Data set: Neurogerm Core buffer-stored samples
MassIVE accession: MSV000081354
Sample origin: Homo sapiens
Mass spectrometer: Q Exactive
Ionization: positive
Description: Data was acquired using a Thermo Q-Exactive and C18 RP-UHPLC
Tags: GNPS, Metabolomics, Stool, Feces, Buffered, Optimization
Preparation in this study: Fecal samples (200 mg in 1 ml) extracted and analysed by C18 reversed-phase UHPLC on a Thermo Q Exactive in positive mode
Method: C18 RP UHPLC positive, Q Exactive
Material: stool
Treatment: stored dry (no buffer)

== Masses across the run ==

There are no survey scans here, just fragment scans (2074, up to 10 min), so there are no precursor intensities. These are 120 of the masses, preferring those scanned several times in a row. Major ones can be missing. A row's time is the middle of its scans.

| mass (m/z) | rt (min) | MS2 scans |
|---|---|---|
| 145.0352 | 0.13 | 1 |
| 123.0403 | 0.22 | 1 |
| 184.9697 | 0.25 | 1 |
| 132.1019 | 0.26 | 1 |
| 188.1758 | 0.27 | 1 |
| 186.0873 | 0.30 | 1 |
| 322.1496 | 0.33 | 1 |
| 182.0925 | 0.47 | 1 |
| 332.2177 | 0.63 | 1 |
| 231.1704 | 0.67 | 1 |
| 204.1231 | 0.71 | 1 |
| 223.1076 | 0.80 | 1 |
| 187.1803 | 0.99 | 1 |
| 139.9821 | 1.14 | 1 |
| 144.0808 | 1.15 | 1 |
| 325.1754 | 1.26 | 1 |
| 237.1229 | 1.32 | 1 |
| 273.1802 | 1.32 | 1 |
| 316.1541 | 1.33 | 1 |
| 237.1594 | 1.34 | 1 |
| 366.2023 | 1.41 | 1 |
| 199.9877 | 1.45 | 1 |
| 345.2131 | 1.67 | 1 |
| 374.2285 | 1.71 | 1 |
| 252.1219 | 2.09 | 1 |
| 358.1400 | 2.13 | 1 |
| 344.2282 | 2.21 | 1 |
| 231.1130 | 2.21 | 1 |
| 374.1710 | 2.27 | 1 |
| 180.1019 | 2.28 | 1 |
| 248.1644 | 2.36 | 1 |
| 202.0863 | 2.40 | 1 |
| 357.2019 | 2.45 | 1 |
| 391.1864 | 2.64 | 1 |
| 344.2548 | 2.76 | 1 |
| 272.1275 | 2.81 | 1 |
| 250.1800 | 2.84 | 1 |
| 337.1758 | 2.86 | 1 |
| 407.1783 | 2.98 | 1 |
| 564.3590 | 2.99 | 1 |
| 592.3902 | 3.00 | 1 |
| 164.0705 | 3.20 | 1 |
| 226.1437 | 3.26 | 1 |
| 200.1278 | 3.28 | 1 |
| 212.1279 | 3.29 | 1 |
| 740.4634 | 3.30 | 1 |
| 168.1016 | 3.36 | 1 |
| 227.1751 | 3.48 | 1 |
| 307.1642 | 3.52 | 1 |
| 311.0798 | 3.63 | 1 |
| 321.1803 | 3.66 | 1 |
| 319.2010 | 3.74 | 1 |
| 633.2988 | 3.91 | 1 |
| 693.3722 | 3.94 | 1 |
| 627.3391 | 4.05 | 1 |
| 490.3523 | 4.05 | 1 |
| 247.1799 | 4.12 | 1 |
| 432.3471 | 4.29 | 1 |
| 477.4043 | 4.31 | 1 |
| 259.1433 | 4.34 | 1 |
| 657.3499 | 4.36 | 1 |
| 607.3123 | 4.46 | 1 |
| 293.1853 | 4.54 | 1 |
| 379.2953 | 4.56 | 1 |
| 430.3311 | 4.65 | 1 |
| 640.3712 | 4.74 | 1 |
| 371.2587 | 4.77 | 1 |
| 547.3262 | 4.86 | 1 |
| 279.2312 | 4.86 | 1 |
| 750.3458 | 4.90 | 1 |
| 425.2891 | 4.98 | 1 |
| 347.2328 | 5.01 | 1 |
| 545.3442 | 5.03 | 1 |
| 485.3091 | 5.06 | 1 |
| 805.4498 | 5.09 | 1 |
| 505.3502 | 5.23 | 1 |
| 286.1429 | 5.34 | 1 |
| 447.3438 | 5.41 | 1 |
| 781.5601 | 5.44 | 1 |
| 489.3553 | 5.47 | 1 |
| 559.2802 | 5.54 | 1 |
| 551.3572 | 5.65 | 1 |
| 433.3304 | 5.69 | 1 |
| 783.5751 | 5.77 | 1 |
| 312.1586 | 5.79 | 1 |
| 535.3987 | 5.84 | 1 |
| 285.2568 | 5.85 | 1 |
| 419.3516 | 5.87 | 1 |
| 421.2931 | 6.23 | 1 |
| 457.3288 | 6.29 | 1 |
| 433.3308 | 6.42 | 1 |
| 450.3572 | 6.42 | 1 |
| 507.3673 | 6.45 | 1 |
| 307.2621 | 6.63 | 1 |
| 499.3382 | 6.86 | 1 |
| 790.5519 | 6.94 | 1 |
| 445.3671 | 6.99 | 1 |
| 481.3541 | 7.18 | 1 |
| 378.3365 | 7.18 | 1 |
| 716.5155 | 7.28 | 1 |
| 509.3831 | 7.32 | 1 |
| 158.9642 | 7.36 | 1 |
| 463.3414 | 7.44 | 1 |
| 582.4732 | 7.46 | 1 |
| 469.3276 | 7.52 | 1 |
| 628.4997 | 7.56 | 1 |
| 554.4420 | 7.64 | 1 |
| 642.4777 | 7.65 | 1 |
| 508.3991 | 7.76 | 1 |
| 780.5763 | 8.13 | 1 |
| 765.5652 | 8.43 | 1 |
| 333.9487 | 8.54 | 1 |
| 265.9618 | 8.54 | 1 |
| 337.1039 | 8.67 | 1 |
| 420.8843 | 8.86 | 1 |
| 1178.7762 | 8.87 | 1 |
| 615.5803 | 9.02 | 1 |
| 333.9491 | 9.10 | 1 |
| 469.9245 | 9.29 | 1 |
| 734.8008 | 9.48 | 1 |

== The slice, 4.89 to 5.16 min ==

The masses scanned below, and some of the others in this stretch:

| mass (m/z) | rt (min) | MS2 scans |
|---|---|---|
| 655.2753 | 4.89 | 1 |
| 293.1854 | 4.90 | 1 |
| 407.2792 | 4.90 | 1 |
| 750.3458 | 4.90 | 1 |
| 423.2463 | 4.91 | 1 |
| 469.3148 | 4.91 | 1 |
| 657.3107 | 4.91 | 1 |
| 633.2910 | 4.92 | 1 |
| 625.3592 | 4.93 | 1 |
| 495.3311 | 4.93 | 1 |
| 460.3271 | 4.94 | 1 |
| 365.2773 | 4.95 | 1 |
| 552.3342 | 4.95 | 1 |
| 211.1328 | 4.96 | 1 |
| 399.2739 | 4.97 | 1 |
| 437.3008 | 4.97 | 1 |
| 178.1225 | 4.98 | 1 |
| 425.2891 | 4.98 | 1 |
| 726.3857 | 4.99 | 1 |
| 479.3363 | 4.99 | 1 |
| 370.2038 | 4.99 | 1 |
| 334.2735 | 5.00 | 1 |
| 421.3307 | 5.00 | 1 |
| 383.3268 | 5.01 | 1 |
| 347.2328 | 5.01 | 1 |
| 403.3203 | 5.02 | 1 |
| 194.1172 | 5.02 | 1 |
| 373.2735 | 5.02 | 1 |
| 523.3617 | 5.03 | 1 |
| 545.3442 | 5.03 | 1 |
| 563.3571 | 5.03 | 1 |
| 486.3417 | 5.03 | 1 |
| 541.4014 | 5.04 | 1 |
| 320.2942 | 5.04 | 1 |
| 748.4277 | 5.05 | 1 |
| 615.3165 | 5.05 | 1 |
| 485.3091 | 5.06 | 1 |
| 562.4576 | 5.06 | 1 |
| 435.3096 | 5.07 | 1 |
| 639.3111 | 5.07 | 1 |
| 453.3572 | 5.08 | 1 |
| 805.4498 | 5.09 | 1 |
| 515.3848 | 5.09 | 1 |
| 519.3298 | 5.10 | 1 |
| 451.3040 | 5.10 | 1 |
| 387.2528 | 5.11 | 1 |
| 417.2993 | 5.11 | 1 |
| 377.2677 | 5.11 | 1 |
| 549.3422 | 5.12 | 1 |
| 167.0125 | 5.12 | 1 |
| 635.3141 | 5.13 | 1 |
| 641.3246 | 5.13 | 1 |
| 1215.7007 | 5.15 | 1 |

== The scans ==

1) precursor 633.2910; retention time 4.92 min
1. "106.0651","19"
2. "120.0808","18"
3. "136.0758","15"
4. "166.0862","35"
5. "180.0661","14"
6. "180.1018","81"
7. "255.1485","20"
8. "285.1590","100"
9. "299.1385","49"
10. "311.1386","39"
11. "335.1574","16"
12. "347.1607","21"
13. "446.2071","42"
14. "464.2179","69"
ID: Ion formula C34H41N4O8+; adduct and structure open. Estimated probability 0.92. Likely class: Tetrapyrroles and derivatives.
Peak formulas, by exact mass:
  m/z 106.0651 C7H8N+
  m/z 120.0808 C8H10N+
  m/z 136.0758 C8H10NO+
  m/z 166.0862 C9H12NO2+
  m/z 180.0661 C9H10NO3+
  m/z 180.1018 C10H14NO2+
  m/z 255.1485 C16H19N2O+
  m/z 285.1590 C17H21N2O2+
  m/z 299.1385 C17H19N2O3+
  m/z 311.1386 C18H19N2O3+
  m/z 347.1607 C18H23N2O5+
  m/z 446.2071 C26H28N3O4+
  m/z 464.2179 C26H30N3O5+

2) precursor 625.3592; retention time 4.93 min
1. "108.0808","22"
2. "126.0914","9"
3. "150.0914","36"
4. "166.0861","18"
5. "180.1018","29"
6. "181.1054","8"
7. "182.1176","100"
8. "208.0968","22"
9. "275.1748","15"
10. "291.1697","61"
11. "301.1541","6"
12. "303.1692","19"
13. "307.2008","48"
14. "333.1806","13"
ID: Best ion formula, uncertain: C34H49N4O7+. Estimated probability 0.69.
Peak formulas, by exact mass:
  m/z 108.0808 C7H10N+
  m/z 126.0914 C7H12NO+
  m/z 150.0914 C9H12NO+
  m/z 166.0861 C9H12NO2+
  m/z 180.1018 C10H14NO2+
  m/z 182.1176 C10H16NO2+
  m/z 208.0968 C11H14NO3+
  m/z 275.1748 C16H23N2O2+
  m/z 291.1697 C16H23N2O3+
  m/z 301.1541 C17H21N2O3+
  m/z 303.1692 C17H23N2O3+
  m/z 307.2008 C17H27N2O3+
  m/z 333.1806 C18H25N2O4+

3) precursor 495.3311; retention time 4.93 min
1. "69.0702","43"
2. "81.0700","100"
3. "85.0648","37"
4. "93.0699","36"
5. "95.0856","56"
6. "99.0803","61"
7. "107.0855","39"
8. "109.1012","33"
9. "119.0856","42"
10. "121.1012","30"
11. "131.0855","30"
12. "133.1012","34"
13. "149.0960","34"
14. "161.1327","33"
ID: Ion formula C28H47O7+; adduct and structure open. Estimated probability 0.99.
Chance of each structure for C28H46O7 [M+H]+:
  Pladienolide A, CCC(O)C(C)C1OC1CC(C)C=CC=C(C)C1OC(=O)CC(O)CCC(C)(O)C(O)C=CC1C, p=0.10
  CCC(O)C(C)C1OC1CC(C)C=CC=CC1OC(=O)C(C)C(O)CCC(C)(O)C(O)C=CC1C, p=0.07
  CCC(O)C(C)C1OC1CC(C)(O)C=CC=C(C)C1OC(=O)CC(O)CCC(C)(O)CC=CC1C, p=0.04
  CCC(O)C(C)C1OC1CC(C)C=CC=C(C)C1OC(=O)CC(O)CCC(C)(O)CCC(=O)C1C, p=0.03
  none of these, p=0.76
Peak formulas, by exact mass:
  m/z 69.0702 C5H9+
  m/z 81.0700 C6H9+
  m/z 85.0648 C5H9O+
  m/z 93.0699 C7H9+
  m/z 95.0856 C7H11+
  m/z 99.0803 C6H11O+
  m/z 107.0855 C8H11+
  m/z 109.1012 C8H13+
  m/z 119.0856 C9H11+
  m/z 121.1012 C9H13+
  m/z 131.0855 C10H11+
  m/z 133.1012 C10H13+
  m/z 149.0960 C10H13O+
  m/z 161.1327 C12H17+

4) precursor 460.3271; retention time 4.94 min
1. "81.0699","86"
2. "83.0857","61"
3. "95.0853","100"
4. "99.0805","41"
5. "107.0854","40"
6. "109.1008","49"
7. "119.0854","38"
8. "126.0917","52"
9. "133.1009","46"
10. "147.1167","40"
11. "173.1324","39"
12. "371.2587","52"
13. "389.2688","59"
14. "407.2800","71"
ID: Ion formula C24H46NO7+; adduct and structure open. Estimated probability 0.92.
Peak formulas, by exact mass:
  m/z 81.0699 C6H9+
  m/z 83.0857 C6H11+
  m/z 95.0853 C7H11+
  m/z 99.0805 C6H11O+
  m/z 107.0854 C8H11+
  m/z 109.1008 C8H13+
  m/z 119.0854 C9H11+
  m/z 133.1009 C10H13+
  m/z 147.1167 C11H15+
  m/z 173.1324 C13H17+
  m/z 371.2587 C24H35O3+
  m/z 389.2688 C24H37O4+
  m/z 407.2800 C24H39O5+ (loss of 2 H2O + NH3)

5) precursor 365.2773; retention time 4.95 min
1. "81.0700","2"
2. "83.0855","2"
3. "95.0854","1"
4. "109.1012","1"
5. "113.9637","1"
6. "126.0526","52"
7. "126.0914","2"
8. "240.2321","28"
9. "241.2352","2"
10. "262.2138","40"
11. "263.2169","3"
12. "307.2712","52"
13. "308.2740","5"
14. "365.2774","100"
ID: Lauramidopropyl betaine, CCCCCCCCCCCC(=O)NCCC[N+](C)(C)CC(=O)[O-] or a close isomer (C19H38N2O3, [M+Na]+). Estimated probability 0.93.
Peak formulas, by exact mass:
  m/z 126.0526 C4H9NNaO2+
  m/z 240.2321 C15H30NO+
  m/z 262.2138 C15H29NNaO+
  m/z 307.2712 C17H36N2NaO+ (loss of C2H2O2)
  m/z 365.2774 C19H38N2NaO3+ (precursor)

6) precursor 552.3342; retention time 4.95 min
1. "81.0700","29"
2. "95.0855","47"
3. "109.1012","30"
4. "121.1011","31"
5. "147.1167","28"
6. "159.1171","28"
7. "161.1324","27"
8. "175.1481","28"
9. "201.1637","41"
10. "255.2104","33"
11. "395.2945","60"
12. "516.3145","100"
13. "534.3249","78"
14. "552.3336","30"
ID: Ion formula C30H50NO6S+; adduct and structure open. Estimated probability 0.94.
Peak formulas, by exact mass:
  m/z 81.0700 C6H9+
  m/z 95.0855 C7H11+
  m/z 109.1012 C8H13+
  m/z 121.1011 C9H13+
  m/z 147.1167 C11H15+
  m/z 159.1171 C12H15+
  m/z 161.1324 C12H17+
  m/z 175.1481 C13H19+
  m/z 201.1637 C15H21+
  m/z 255.2104 C19H27+
  m/z 395.2945 C27H39O2+
  m/z 516.3145 C30H46NO4S+ (loss of 2 H2O)
  m/z 534.3249 C30H48NO5S+ (loss of H2O)
  m/z 552.3336 C30H50NO6S+ (precursor)

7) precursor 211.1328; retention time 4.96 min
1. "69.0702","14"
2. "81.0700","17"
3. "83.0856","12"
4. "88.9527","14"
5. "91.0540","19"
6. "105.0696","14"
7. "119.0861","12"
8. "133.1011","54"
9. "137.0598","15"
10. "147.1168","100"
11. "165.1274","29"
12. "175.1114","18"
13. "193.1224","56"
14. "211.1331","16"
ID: Ion formula C12H19O3+; adduct and structure open. Estimated probability 1.00.
Peak formulas, by exact mass:
  m/z 69.0702 C5H9+
  m/z 81.0700 C6H9+
  m/z 83.0856 C6H11+
  m/z 91.0540 C7H7+
  m/z 105.0696 C8H9+
  m/z 119.0861 C9H11+ (loss of C3H8O3)
  m/z 133.1011 C10H13+ (loss of C2H6O3)
  m/z 137.0598 C8H9O2+ (loss of C4H10O)
  m/z 147.1168 C11H15+ (loss of CH2O2 + H2O)
  m/z 165.1274 C11H17O+ (loss of CH2O2)
  m/z 175.1114 C12H15O+ (loss of 2 H2O)
  m/z 193.1224 C12H17O2+ (loss of H2O)
  m/z 211.1331 C12H19O3+ (precursor)

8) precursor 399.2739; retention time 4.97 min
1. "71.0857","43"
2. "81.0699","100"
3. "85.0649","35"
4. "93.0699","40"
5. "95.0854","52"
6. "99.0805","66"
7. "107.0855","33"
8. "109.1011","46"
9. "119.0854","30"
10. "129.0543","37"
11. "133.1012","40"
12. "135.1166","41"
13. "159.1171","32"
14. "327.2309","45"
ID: Fragments with one fitting formula: 159.1171 C12H15+, 135.1166 C10H15+, 133.1012 C10H13+, 119.0854 C9H11+, 109.1011 C8H13+, 107.0855 C8H11+, 99.0805 C6H11O+, 95.0854 C7H11+, 93.0699 C7H9+, 85.0649 C5H9O+, 81.0699 C6H9+, 71.0857 C5H11+. No confident formula. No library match.

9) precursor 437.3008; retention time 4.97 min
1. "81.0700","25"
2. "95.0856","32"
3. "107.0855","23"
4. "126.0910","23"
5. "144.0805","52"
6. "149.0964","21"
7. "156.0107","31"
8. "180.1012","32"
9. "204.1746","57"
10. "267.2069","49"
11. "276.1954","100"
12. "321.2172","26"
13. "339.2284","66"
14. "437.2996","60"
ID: C24H41N2O5+; most likely C24H40N2O5 as [M+H]+. No structure assigned. Estimated probability 0.77.
Peak formulas, by exact mass:
  m/z 81.0700 C6H9+
  m/z 95.0856 C7H11+
  m/z 107.0855 C8H11+
  m/z 126.0910 C7H12NO+
  m/z 144.0805 C10H10N+
  m/z 149.0964 C10H13O+
  m/z 180.1012 C10H14NO2+
  m/z 204.1746 C14H22N+
  m/z 267.2069 C15H27N2O2+
  m/z 276.1954 C17H26NO2+
  m/z 321.2172 C18H29N2O3+
  m/z 339.2284 C18H31N2O4+ (loss of C6H10O)
  m/z 437.2996 C24H41N2O5+ (precursor)

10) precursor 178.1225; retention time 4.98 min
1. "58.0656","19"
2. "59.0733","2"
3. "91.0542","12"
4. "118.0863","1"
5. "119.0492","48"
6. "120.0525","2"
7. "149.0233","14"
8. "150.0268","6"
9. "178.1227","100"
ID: Ion formula C11H16NO+; adduct and structure open. Estimated probability 1.00.
Chance of each structure for C11H16NO [M]+:
  (3-formylphenyl)methyl-trimethylazanium, C[N+](C)(C)Cc1cccc(C=O)c1, p=0.34
  (2-formylphenyl)methyl-trimethylazanium, C[N+](C)(C)Cc1ccccc1C=O, p=0.27
  trimethyl(phenacyl)azanium, C[N+](C)(C)CC(=O)c1ccccc1, p=0.16
  (4-formylphenyl)methyl-trimethylazanium, C[N+](C)(C)Cc1ccc(C=O)cc1, p=0.04
  none of these, p=0.19
Peak formulas, by exact mass:
  m/z 58.0656 C3H8N+
  m/z 91.0542 C7H7+ (loss of C4H9NO)
  m/z 119.0492 C8H7O+ (loss of C3H9N)
  m/z 178.1227 C11H16NO+ (precursor)

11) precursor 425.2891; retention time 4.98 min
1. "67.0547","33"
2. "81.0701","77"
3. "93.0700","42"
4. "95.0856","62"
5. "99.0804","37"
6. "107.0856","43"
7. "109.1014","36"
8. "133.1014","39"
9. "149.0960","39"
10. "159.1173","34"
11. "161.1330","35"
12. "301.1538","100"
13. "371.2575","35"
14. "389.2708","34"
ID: C24H41O6+; most likely C24H40O6 as [M+H]+. No structure assigned. Estimated probability 0.74.
Chance of each structure for C24H40O6 [M+H]+:
  muqubilone, CC(=O)CCCC(C)(C)C(=O)CCC(C)=CCCC1(C)CCC(C(C)C(=O)O)OO1, p=0.23
  CCC1C(CCCCCCC2(C)CC(C)(CC(=O)O)OO2)C2C(O)C(O)C=C(C)C12, p=0.04
  none of these, p=0.73
Peak formulas, by exact mass:
  m/z 67.0547 C5H7+
  m/z 81.0701 C6H9+
  m/z 93.0700 C7H9+
  m/z 95.0856 C7H11+
  m/z 99.0804 C6H11O+
  m/z 107.0856 C8H11+
  m/z 109.1014 C8H13+
  m/z 133.1014 C10H13+
  m/z 149.0960 C10H13O+
  m/z 159.1173 C12H15+
  m/z 161.1330 C12H17+
  m/z 371.2575 C24H35O3+ (loss of 3 H2O)

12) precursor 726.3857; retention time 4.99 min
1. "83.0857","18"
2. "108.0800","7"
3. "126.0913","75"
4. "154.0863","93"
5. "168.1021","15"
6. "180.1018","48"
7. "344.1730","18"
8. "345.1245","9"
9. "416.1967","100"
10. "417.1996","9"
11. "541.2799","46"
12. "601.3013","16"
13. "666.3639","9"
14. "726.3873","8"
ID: Fragments with one fitting formula: 154.0863 C8H12NO2+, 126.0913 C7H12NO+, 108.0800 C7H10N+, 83.0857 C6H11+. No confident formula. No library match.

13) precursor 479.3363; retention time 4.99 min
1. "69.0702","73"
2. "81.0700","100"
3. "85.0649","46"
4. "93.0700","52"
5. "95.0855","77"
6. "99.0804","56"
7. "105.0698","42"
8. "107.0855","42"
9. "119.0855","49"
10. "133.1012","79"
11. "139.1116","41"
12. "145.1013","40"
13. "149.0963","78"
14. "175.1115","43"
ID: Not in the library, but it fragments like Ergosta-7,24(28)-dien-6-one, 2,3,14,20,22-pentahydroxy-, (2beta,3beta,5beta,22R)- (C=C(CC(O)C(C)(O)C1CCC2(O)C3=CC(=O)C4CC(O)C(O)CC4(C)C3CCC12C)C(C)C) offset by +2.0157 = +H2. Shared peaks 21, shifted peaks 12. That gives C28H46O6 ([M+H]+). The link is tentative.
Peak formulas, by exact mass:
  m/z 69.0702 C5H9+
  m/z 81.0700 C6H9+
  m/z 93.0700 C7H9+
  m/z 95.0855 C7H11+
  m/z 99.0804 C6H11O+
  m/z 105.0698 C8H9+
  m/z 107.0855 C8H11+
  m/z 119.0855 C9H11+
  m/z 133.1012 C10H13+
  m/z 145.1013 C11H13+
  m/z 149.0963 C10H13O+
  m/z 175.1115 C12H15O+

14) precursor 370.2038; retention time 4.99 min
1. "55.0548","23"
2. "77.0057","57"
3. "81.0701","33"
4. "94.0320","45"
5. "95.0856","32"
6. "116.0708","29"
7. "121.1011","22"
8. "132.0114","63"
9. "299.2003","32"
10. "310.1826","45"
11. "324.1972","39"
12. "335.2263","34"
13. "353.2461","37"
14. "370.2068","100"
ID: Best ion formula, uncertain: C19H32NO4S+. Estimated probability 0.80.
Peak formulas, by exact mass:
  m/z 55.0548 C4H7+
  m/z 77.0057 C2H5OS+
  m/z 81.0701 C6H9+
  m/z 94.0320 C2H8NOS+
  m/z 95.0856 C7H11+
  m/z 116.0708 C5H10NO2+
  m/z 121.1011 C9H13+
  m/z 132.0114 C4H6NO2S+
  m/z 310.1826 C17H28NO2S+ (loss of C2H4O2)
  m/z 370.2068 C19H32NO4S+ (precursor)

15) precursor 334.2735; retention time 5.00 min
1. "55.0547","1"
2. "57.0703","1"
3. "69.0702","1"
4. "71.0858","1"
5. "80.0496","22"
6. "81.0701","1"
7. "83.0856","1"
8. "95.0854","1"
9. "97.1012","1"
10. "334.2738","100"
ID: [M]+ of C21H36NO2; probably 16-pyridin-1-ium-1-ylhexadecanoic acid, O=C(O)CCCCCCCCCCCCCCC[n+]1ccccc1 or a near isomer. Estimated probability 0.73.
Peak formulas, by exact mass:
  m/z 57.0703 C4H9+
  m/z 69.0702 C5H9+
  m/z 80.0496 C5H6N+
  m/z 83.0856 C6H11+
  m/z 334.2738 C21H36NO2+ (precursor)

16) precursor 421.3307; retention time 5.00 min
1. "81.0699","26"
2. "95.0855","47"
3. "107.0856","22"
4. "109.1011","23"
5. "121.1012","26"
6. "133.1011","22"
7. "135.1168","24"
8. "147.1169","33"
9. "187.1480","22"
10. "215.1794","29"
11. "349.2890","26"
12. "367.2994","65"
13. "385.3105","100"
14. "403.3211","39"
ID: Ion formula C26H45O4+; adduct and structure open. Estimated probability 1.00.
Peak formulas, by exact mass:
  m/z 81.0699 C6H9+
  m/z 95.0855 C7H11+
  m/z 107.0856 C8H11+
  m/z 109.1011 C8H13+
  m/z 121.1012 C9H13+
  m/z 133.1011 C10H13+
  m/z 135.1168 C10H15+
  m/z 147.1169 C11H15+
  m/z 187.1480 C14H19+
  m/z 215.1794 C16H23+
  m/z 349.2890 C26H37+
  m/z 367.2994 C26H39O+ (loss of 3 H2O)
  m/z 385.3105 C26H41O2+ (loss of 2 H2O)
  m/z 403.3211 C26H43O3+ (loss of H2O)

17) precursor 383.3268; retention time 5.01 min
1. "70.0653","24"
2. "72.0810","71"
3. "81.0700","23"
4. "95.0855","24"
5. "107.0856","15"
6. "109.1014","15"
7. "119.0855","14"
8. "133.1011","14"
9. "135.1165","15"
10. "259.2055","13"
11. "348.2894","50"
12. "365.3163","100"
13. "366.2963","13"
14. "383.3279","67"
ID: C22H43N2O3+; most likely C22H42N2O3 as [M+H]+. No structure assigned. Estimated probability 0.96.
Peak formulas, by exact mass:
  m/z 70.0653 C4H8N+
  m/z 72.0810 C4H10N+
  m/z 81.0700 C6H9+
  m/z 95.0855 C7H11+
  m/z 107.0856 C8H11+
  m/z 109.1014 C8H13+
  m/z 119.0855 C9H11+
  m/z 133.1011 C10H13+
  m/z 135.1165 C10H15+
  m/z 348.2894 C22H38NO2+ (loss of H2O + NH3)
  m/z 365.3163 C22H41N2O2+ (loss of H2O)
  m/z 383.3279 C22H43N2O3+ (precursor)

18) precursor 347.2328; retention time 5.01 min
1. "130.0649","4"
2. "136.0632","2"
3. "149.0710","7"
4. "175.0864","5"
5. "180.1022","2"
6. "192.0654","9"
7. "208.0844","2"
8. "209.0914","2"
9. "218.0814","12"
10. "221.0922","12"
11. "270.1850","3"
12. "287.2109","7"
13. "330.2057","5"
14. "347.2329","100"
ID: C20H31N2O3+; most likely C20H30N2O3 as [M+H]+. No structure assigned. Estimated probability 0.89.
Peak formulas, by exact mass:
  m/z 130.0649 C9H8N+
  m/z 136.0632 C7H8N2O+•
  m/z 149.0710 C8H9N2O+
  m/z 175.0864 C10H11N2O+
  m/z 180.1022 C10H14NO2+
  m/z 192.0654 C10H10NO3+
  m/z 208.0844 C10H12N2O3+•
  m/z 209.0914 C10H13N2O3+
  m/z 218.0814 C12H12NO3+
  m/z 221.0922 C11H13N2O3+
  m/z 270.1850 C18H24NO+ (loss of C2H7NO2)
  m/z 287.2109 C18H27N2O+ (loss of C2H4O2)
  m/z 330.2057 C20H28NO3+ (loss of NH3)
  m/z 347.2329 C20H31N2O3+ (precursor)

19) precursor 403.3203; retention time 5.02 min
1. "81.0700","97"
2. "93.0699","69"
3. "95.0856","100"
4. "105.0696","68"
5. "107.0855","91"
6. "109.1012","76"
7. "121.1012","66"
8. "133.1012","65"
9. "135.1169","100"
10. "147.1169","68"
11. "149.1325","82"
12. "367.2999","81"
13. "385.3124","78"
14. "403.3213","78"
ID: Ion formula C26H43O3+; adduct and structure open. Estimated probability 0.99.
Peak formulas, by exact mass:
  m/z 81.0700 C6H9+
  m/z 93.0699 C7H9+
  m/z 95.0856 C7H11+
  m/z 105.0696 C8H9+
  m/z 107.0855 C8H11+
  m/z 109.1012 C8H13+
  m/z 121.1012 C9H13+
  m/z 133.1012 C10H13+
  m/z 135.1169 C10H15+
  m/z 147.1169 C11H15+
  m/z 149.1325 C11H17+
  m/z 367.2999 C26H39O+ (loss of 2 H2O)
  m/z 403.3213 C26H43O3+ (precursor)

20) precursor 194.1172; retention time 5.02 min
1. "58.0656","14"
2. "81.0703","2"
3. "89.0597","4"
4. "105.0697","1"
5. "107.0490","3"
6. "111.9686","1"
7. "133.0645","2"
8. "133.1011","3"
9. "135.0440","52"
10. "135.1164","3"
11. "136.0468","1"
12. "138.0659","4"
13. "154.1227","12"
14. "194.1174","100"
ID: Ion formula C11H16NO2+; adduct and structure open. Estimated probability 1.00.
Chance of each structure for C11H16NO2 [M]+:
  (4-carboxyphenyl)methyl-trimethylazanium, C[N+](C)(C)Cc1ccc(C(=O)O)cc1, p=0.15
  none of these, p=0.85
Peak formulas, by exact mass:
  m/z 58.0656 C3H8N+
  m/z 107.0490 C7H7O+ (loss of C4H9NO)
  m/z 133.0645 C9H9O+ (loss of C2H7NO)
  m/z 133.1011 C10H13+ (loss of CH3NO2)
  m/z 135.0440 C8H7O2+ (loss of C3H9N)
  m/z 135.1164 C10H15+ (loss of CHNO2)
  m/z 194.1174 C11H16NO2+ (precursor)

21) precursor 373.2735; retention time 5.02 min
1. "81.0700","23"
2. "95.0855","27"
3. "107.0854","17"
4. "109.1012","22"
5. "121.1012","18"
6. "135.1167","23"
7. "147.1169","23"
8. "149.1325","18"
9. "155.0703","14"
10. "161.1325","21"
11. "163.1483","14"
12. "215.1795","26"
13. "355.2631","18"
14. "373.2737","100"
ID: Ion formula C24H37O3+; adduct and structure open. Estimated probability 0.99.
Peak formulas, by exact mass:
  m/z 81.0700 C6H9+
  m/z 95.0855 C7H11+
  m/z 107.0854 C8H11+
  m/z 109.1012 C8H13+
  m/z 121.1012 C9H13+
  m/z 135.1167 C10H15+
  m/z 147.1169 C11H15+
  m/z 149.1325 C11H17+
  m/z 155.0703 C8H11O3+
  m/z 161.1325 C12H17+
  m/z 163.1483 C12H19+
  m/z 215.1795 C16H23+
  m/z 355.2631 C24H35O2+ (loss of H2O)
  m/z 373.2737 C24H37O3+ (precursor)

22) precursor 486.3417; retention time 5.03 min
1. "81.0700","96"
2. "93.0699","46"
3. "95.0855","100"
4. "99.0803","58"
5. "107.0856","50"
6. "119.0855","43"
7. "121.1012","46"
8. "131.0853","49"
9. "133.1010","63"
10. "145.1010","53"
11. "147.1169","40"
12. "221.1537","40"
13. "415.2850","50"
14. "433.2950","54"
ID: Best ion formula, uncertain: C26H48NO7+. Estimated probability 0.77.
Peak formulas, by exact mass:
  m/z 81.0700 C6H9+
  m/z 93.0699 C7H9+
  m/z 95.0855 C7H11+
  m/z 99.0803 C6H11O+
  m/z 107.0856 C8H11+
  m/z 119.0855 C9H11+
  m/z 121.1012 C9H13+
  m/z 131.0853 C10H11+
  m/z 133.1010 C10H13+
  m/z 145.1010 C11H13+
  m/z 147.1169 C11H15+
  m/z 221.1537 C14H21O2+
  m/z 415.2850 C26H39O4+
  m/z 433.2950 C26H41O5+ (loss of 2 H2O + NH3)

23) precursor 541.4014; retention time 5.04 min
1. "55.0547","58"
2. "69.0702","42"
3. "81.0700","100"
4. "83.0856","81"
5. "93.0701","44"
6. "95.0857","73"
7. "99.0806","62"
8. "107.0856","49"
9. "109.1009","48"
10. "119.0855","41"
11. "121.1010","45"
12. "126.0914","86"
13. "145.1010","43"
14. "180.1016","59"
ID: Fragments with one fitting formula: 145.1010 C11H13+, 126.0914 C7H12NO+, 121.1010 C9H13+, 119.0855 C9H11+, 109.1009 C8H13+, 107.0856 C8H11+, 99.0806 C6H11O+, 95.0857 C7H11+, 93.0701 C7H9+, 83.0856 C6H11+, 81.0700 C6H9+, 69.0702 C5H9+, 55.0547 C4H7+. Ranked ion formulas (unconfirmed): C33H53N2O4+, score 0.11. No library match.

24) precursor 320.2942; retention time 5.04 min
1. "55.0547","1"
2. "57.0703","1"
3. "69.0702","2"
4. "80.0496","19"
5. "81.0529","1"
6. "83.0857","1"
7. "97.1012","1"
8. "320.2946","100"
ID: C21H38NO+; most likely C21H38NO as [M]+. No structure assigned. Estimated probability 0.85.
Chance of each structure for C21H38NO [M]+:
  16-pyridin-1-ium-1-ylhexadecan-1-ol, OCCCCCCCCCCCCCCCC[n+]1ccccc1, p=0.16
  none of these, p=0.84
Peak formulas, by exact mass:
  m/z 55.0547 C4H7+
  m/z 69.0702 C5H9+
  m/z 80.0496 C5H6N+
  m/z 83.0857 C6H11+
  m/z 320.2946 C21H38NO+ (precursor)

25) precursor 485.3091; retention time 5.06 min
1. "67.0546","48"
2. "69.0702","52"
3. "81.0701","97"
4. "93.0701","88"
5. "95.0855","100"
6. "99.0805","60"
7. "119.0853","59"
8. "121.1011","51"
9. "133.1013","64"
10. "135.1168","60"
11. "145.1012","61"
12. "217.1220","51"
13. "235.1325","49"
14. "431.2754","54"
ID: C26H45O8+; most likely C26H44O8 as [M+H]+. No structure assigned. Estimated probability 0.85.
Peak formulas, by exact mass:
  m/z 67.0546 C5H7+
  m/z 69.0702 C5H9+
  m/z 81.0701 C6H9+
  m/z 93.0701 C7H9+
  m/z 95.0855 C7H11+
  m/z 99.0805 C6H11O+
  m/z 119.0853 C9H11+
  m/z 121.1011 C9H13+
  m/z 133.1013 C10H13+
  m/z 135.1168 C10H15+
  m/z 145.1012 C11H13+
  m/z 217.1220 C14H17O2+
  m/z 235.1325 C14H19O3+

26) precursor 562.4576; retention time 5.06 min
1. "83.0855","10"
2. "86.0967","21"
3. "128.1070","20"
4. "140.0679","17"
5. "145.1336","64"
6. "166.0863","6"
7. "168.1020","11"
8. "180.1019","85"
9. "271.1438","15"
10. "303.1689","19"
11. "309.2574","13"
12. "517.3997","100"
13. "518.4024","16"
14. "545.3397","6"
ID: Mass differences fit C2H7N to 517.3997. Fragments with one fitting formula: 145.1336 C7H17N2O+, 128.1070 C7H14NO+, 86.0967 C5H12N+, 83.0855 C6H11+. Possible markers: 86.0967 (leucine or isoleucine immonium). Ranked ion formulas (unconfirmed): C33H60N3O4+, score 0.23. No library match.

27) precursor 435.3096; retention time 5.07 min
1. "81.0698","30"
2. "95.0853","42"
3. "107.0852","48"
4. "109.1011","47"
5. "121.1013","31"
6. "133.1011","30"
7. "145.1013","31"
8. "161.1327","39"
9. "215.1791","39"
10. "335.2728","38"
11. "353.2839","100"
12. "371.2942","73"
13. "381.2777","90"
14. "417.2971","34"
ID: Ion formula C26H43O5+; adduct and structure open. Estimated probability 0.98.
Peak formulas, by exact mass:
  m/z 81.0698 C6H9+
  m/z 95.0853 C7H11+
  m/z 107.0852 C8H11+
  m/z 109.1011 C8H13+
  m/z 121.1013 C9H13+
  m/z 133.1011 C10H13+
  m/z 145.1013 C11H13+
  m/z 161.1327 C12H17+
  m/z 215.1791 C16H23+
  m/z 335.2728 C25H35+
  m/z 353.2839 C25H37O+
  m/z 371.2942 C25H39O2+ (loss of CH2O2 + H2O)
  m/z 381.2777 C26H37O2+ (loss of 3 H2O)

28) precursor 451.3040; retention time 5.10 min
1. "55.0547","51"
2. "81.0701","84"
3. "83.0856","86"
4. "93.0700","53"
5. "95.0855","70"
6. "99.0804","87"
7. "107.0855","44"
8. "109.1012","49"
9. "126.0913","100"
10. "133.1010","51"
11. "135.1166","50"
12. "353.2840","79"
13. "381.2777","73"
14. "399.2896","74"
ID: Best ion formula, uncertain: C26H43O6+. A better scan would help confirm this. Estimated probability 0.71.
Peak formulas, by exact mass:
  m/z 55.0547 C4H7+
  m/z 81.0701 C6H9+
  m/z 83.0856 C6H11+
  m/z 93.0700 C7H9+
  m/z 95.0855 C7H11+
  m/z 99.0804 C6H11O+
  m/z 107.0855 C8H11+
  m/z 109.1012 C8H13+
  m/z 133.1010 C10H13+
  m/z 135.1166 C10H15+
  m/z 353.2840 C25H37O+

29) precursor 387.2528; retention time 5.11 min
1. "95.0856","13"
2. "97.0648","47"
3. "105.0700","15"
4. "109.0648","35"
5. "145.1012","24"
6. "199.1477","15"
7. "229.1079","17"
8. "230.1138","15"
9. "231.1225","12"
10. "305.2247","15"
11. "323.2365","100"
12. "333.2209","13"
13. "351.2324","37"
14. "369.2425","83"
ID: Ion formula C24H35O4+; adduct and structure open. Estimated probability 1.00.
Peak formulas, by exact mass:
  m/z 95.0856 C7H11+
  m/z 97.0648 C6H9O+
  m/z 105.0700 C8H9+
  m/z 109.0648 C7H9O+
  m/z 145.1012 C11H13+
  m/z 199.1477 C15H19+
  m/z 323.2365 C23H31O+ (loss of CH2O2 + H2O)
  m/z 333.2209 C24H29O+ (loss of 3 H2O)
  m/z 351.2324 C24H31O2+ (loss of 2 H2O)
  m/z 369.2425 C24H33O3+ (loss of H2O)

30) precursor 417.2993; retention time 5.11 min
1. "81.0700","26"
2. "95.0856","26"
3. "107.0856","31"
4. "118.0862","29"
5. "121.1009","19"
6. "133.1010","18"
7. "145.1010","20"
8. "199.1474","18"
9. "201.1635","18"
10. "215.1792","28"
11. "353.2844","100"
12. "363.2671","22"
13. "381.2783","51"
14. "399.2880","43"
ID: Ion formula C26H41O4+; adduct and structure open. Estimated probability 1.00.
Peak formulas, by exact mass:
  m/z 81.0700 C6H9+
  m/z 95.0856 C7H11+
  m/z 107.0856 C8H11+
  m/z 121.1009 C9H13+
  m/z 133.1010 C10H13+
  m/z 145.1010 C11H13+
  m/z 199.1474 C15H19+
  m/z 201.1635 C15H21+
  m/z 215.1792 C16H23+
  m/z 353.2844 C25H37O+ (loss of CH2O2 + H2O)
  m/z 363.2671 C26H35O+ (loss of 3 H2O)
  m/z 381.2783 C26H37O2+ (loss of 2 H2O)
  m/z 399.2880 C26H39O3+ (loss of H2O)

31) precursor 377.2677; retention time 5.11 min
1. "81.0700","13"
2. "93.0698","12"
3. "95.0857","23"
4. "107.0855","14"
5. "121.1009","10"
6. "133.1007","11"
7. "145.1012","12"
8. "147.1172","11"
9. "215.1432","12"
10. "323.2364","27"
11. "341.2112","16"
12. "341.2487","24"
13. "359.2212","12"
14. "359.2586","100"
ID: Ion formula C23H37O4+; adduct and structure open. Estimated probability 1.00.
Peak formulas, by exact mass:
  m/z 81.0700 C6H9+
  m/z 93.0698 C7H9+
  m/z 95.0857 C7H11+
  m/z 107.0855 C8H11+
  m/z 121.1009 C9H13+
  m/z 133.1007 C10H13+
  m/z 145.1012 C11H13+
  m/z 147.1172 C11H15+
  m/z 215.1432 C15H19O+
  m/z 323.2364 C23H31O+ (loss of 3 H2O)
  m/z 341.2487 C23H33O2+ (loss of 2 H2O)
  m/z 359.2586 C23H35O3+ (loss of H2O)

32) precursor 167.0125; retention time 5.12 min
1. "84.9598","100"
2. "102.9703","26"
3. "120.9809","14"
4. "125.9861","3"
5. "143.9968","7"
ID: Likely calcium adduct ion: CaC5H7N2O2+. Estimated probability 0.89.

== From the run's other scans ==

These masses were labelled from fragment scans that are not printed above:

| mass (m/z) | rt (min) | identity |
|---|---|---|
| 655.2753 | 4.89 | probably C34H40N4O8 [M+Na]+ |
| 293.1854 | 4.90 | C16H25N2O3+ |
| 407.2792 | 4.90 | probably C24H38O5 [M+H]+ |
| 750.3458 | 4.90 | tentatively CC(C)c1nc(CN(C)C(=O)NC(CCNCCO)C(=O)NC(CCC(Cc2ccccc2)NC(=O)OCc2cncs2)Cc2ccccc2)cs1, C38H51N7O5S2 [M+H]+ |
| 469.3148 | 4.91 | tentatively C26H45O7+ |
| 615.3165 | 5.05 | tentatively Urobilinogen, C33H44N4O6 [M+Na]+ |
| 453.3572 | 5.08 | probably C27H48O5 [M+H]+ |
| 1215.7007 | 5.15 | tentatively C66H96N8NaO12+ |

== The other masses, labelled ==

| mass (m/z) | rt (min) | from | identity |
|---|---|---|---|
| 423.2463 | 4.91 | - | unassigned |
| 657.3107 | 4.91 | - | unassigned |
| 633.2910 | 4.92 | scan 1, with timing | probably [M+H]+ of the molecule that gives 655.2753 (C34H40N4O8) |
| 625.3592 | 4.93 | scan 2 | tentatively C34H49N4O7+ |
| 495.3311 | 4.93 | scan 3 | C28H47O7+ |
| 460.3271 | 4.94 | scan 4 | C24H46NO7+ |
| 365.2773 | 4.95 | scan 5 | Lauramidopropyl betaine or an isomer, C19H38N2O3 [M+Na]+, usually a lab contaminant |
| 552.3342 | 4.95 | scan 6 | C30H50NO6S+ |
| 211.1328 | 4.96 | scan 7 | C12H19O3+ |
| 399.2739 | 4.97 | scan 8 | unassigned |
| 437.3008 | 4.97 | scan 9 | probably C24H40N2O5 [M+H]+ |
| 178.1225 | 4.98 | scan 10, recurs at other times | C11H16NO+ (perhaps background, or a peak's tail) |
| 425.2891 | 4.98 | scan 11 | probably C24H40O6 [M+H]+ |
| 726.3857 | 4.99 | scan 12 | unassigned |
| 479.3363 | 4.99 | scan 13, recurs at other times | probably C28H46O6 [M+H]+ (perhaps background, or a peak's tail) |
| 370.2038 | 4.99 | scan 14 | tentatively C19H32NO4S+ |
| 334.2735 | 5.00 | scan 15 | likely 16-pyridin-1-ium-1-ylhexadecanoic acid or an isomer, C21H36NO2 [M]+ |
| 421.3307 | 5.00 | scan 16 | C26H45O4+ |
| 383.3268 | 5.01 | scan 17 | probably C22H42N2O3 [M+H]+ |
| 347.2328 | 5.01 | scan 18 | probably C20H30N2O3 [M+H]+ |
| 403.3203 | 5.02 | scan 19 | C26H43O3+ |
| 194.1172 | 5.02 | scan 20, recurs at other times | C11H16NO2+ (perhaps background, or a peak's tail) |
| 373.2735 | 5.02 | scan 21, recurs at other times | C24H37O3+ (perhaps background, or a peak's tail) |
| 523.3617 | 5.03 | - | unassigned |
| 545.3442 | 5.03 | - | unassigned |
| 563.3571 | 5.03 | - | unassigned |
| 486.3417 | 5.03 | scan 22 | tentatively C26H48NO7+ |
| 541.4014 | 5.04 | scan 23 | unassigned |
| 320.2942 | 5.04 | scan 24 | probably C21H38NO [M]+ |
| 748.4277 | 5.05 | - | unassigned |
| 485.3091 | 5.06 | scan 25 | probably C26H44O8 [M+H]+ |
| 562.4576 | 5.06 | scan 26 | unassigned |
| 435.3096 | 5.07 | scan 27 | C26H43O5+ |
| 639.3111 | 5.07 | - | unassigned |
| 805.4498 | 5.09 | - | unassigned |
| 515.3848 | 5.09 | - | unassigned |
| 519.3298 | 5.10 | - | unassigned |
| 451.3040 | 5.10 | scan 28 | tentatively C26H43O6+ |
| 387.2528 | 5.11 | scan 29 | C24H35O4+ |
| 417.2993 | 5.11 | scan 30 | C26H41O4+ |
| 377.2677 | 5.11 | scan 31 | C23H37O4+ |
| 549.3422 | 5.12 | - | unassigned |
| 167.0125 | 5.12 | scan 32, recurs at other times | probably a calcium adduct ion (perhaps background, or a peak's tail) |
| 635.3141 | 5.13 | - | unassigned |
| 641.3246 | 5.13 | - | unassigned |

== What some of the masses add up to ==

- At 4.89 min, 2 masses probably come from one molecule, C34H40N4O8: 655.2753 [M+Na]+ and 633.2910 [M+H]+.